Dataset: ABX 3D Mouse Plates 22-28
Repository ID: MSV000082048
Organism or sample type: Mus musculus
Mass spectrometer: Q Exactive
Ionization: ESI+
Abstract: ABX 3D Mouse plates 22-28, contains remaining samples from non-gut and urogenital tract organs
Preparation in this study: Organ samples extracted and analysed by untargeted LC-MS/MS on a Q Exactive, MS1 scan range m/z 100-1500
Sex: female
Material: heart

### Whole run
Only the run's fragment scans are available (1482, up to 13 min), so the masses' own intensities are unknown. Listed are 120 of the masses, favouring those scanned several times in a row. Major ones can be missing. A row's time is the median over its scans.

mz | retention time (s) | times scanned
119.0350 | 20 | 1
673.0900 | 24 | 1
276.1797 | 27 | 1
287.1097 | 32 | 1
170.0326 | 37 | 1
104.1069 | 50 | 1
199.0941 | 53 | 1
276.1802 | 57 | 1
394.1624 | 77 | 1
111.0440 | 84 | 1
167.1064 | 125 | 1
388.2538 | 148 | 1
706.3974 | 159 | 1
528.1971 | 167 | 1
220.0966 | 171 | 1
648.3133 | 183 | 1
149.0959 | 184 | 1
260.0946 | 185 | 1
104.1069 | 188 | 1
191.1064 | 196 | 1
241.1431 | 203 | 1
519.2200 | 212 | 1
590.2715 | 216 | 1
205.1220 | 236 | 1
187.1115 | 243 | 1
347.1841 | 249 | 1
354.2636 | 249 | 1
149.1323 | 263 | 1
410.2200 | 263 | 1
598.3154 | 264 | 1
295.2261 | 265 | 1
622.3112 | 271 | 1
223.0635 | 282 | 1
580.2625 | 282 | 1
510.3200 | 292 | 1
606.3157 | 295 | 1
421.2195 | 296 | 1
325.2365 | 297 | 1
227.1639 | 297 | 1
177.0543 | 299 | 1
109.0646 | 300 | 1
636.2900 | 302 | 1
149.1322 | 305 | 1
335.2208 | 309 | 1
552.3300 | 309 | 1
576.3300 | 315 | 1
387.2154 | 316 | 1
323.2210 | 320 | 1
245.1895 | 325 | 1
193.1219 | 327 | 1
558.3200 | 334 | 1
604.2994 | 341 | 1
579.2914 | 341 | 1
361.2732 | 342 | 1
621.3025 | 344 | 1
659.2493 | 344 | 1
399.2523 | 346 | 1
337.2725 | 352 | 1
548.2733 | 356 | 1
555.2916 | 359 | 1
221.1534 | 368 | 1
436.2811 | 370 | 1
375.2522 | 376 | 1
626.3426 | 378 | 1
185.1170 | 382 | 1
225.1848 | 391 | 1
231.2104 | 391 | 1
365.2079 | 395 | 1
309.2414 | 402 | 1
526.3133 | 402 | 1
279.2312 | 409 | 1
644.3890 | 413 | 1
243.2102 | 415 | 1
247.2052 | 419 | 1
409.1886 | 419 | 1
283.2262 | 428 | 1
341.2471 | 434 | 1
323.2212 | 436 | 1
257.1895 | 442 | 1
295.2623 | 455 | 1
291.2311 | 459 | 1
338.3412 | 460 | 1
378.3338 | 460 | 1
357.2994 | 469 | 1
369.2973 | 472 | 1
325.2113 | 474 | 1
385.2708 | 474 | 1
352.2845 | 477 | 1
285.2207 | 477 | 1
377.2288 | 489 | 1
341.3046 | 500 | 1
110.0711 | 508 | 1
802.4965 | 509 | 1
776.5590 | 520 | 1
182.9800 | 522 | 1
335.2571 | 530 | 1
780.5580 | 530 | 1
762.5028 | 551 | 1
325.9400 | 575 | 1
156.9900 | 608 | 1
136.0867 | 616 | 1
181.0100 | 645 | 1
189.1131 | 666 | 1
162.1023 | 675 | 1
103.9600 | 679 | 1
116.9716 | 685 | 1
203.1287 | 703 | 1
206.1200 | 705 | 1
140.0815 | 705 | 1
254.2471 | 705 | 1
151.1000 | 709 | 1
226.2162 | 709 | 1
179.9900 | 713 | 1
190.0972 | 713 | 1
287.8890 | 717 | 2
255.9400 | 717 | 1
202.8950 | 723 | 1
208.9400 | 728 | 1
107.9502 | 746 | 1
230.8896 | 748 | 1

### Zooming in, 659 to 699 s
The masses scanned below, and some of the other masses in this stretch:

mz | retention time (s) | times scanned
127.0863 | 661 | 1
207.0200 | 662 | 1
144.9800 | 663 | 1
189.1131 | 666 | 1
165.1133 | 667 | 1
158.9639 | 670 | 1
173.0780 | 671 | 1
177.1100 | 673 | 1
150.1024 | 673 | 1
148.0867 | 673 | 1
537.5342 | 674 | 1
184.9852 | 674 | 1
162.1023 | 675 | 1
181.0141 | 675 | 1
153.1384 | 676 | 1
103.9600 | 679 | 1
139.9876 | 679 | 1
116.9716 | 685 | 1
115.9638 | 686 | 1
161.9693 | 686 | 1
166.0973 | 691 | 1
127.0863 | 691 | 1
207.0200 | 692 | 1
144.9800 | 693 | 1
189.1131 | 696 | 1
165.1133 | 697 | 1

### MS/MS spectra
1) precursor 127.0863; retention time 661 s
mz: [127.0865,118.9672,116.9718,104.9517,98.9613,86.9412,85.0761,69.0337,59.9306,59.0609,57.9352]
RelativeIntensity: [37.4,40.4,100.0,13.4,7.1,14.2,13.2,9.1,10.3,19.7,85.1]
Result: Likely formula C6H10N2O ([M+H]+, ion C6H11N2O+). Some main peaks are unassigned, so the spectrum may be mixed.

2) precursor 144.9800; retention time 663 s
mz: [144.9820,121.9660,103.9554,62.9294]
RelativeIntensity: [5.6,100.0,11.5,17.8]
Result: Likely inorganic or metal-containing ion. A better scan would help confirm this.

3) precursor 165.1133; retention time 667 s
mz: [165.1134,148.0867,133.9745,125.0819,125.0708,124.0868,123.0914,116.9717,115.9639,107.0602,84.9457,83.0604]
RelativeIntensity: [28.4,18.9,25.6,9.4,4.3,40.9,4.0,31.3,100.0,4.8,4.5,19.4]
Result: Tentative composition C8H13N4+. A better scan would help confirm this. Some main peaks are unassigned, so the spectrum may be mixed.

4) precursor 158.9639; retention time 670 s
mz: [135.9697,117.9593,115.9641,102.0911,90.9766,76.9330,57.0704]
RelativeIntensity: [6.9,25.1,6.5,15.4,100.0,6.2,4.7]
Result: Likely salt cluster ion.

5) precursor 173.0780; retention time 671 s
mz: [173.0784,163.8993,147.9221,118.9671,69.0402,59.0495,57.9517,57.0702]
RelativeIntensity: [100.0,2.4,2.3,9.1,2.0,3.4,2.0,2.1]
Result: Small ions: 59.0495 C3H7O+, 57.0702 C4H9+. Formula: undetermined. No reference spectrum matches.

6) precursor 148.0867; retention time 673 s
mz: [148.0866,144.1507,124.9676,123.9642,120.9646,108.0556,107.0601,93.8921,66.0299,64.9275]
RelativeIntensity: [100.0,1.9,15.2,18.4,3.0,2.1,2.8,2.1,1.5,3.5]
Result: Tentative composition C8H10N3+.

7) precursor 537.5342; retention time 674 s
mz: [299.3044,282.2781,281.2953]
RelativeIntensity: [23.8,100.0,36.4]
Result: [M+H]+ of C34H68N2O2; probably N-[2-(hexadecanoylamino)ethyl]hexadecanamide, CCCCCCCCCCCCCCCC(=O)NCCNC(=O)CCCCCCCCCCCCCCC or a near isomer. Class: Fatty Acyls.
Assigned peaks: m/z 299.3044 C18H39N2O+; m/z 282.2781 C18H36NO+; m/z 281.2953 C18H37N2+

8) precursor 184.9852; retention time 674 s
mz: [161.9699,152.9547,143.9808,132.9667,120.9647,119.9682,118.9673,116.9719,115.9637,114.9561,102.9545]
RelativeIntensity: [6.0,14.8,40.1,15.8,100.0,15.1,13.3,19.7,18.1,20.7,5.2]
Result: Likely inorganic or metal-containing ion.

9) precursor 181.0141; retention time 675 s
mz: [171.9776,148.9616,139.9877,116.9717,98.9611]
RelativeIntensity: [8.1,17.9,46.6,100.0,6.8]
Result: Likely inorganic or metal-containing ion.

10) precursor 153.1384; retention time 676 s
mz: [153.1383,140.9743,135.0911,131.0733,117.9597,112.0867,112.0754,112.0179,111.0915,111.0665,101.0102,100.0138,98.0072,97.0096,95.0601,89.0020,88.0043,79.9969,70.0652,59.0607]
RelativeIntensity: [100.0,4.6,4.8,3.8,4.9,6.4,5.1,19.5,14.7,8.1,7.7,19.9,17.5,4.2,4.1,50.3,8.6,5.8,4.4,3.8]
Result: Composition C9H17N2+; not identified further. A better scan would help confirm this.

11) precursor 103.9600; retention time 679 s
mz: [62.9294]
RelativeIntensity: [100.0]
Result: Likely inorganic or metal-containing ion. A better scan would help confirm this.

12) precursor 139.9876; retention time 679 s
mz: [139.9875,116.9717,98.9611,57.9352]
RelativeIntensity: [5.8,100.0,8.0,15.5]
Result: Likely inorganic or metal-containing ion.

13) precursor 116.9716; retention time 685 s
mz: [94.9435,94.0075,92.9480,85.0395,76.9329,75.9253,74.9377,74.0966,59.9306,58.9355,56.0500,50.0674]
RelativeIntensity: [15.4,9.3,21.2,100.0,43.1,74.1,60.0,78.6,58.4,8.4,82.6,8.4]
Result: Likely inorganic or metal-containing ion.

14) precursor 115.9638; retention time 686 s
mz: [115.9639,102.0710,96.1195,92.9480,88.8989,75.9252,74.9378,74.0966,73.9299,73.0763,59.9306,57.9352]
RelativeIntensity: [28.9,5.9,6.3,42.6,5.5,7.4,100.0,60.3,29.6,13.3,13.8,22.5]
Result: Likely inorganic or metal-containing ion.

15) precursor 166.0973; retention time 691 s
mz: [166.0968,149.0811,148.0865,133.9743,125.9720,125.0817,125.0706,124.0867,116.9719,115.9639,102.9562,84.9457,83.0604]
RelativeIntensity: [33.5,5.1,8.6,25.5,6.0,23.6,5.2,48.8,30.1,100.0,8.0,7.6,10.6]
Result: Composition C8H12N3O+; not identified further. A better scan would help confirm this. Some main peaks are unassigned, so the spectrum may be mixed.

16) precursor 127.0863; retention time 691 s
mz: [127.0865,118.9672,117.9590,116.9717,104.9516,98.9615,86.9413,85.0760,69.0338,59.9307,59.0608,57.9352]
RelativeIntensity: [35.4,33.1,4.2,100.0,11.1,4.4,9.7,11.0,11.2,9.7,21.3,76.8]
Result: Likely formula C6H10N2O ([M+H]+, ion C6H11N2O+). Some main peaks are unassigned, so the spectrum may be mixed.

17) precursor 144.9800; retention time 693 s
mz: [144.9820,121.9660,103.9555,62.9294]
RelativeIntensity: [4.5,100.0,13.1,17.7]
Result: Likely inorganic or metal-containing ion. A better scan would help confirm this.

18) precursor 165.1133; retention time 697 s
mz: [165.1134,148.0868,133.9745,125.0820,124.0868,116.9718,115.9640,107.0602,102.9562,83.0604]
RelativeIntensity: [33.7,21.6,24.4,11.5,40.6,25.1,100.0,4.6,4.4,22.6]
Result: Composition C8H13N4+; not identified further. A better scan would help confirm this. Some main peaks are unassigned, so the spectrum may be mixed.

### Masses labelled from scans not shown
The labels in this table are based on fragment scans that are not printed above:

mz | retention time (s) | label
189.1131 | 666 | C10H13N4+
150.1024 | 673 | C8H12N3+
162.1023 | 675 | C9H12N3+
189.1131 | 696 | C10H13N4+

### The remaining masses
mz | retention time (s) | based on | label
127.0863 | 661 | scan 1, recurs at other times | probably C6H10N2O [M+H]+ (the spectrum may be mixed) (perhaps background, or a peak's tail)
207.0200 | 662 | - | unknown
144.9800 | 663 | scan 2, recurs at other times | probably an inorganic or metal-containing ion (perhaps background, or a peak's tail)
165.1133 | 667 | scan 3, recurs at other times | tentatively C8H13N4+ (the spectrum may be mixed) (perhaps background, or a peak's tail)
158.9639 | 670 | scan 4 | probably a salt cluster ion
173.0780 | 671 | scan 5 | unknown
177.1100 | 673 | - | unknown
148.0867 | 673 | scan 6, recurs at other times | tentatively C8H10N3+ (perhaps background, or a peak's tail)
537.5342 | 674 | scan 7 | likely N-[2-(hexadecanoylamino)ethyl]hexadecanamide or an isomer, C34H68N2O2 [M+H]+, usually a lab contaminant
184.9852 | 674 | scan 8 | probably an inorganic or metal-containing ion
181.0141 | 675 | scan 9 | probably an inorganic or metal-containing ion
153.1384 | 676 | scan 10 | probably C9H17N2+
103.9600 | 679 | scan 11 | probably an inorganic or metal-containing ion
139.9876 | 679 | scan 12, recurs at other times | probably an inorganic or metal-containing ion (perhaps background, or a peak's tail)
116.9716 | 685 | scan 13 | probably an inorganic or metal-containing ion
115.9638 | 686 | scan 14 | probably an inorganic or metal-containing ion
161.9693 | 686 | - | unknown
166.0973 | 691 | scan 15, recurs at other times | probably C8H12N3O+ (the spectrum may be mixed) (perhaps background, or a peak's tail)
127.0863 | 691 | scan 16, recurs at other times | probably C6H10N2O [M+H]+ (the spectrum may be mixed) (perhaps background, or a peak's tail)
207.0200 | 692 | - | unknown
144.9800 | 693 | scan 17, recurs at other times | probably an inorganic or metal-containing ion (perhaps background, or a peak's tail)
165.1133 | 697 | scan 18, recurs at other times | probably C8H13N4+ (the spectrum may be mixed) (perhaps background, or a peak's tail)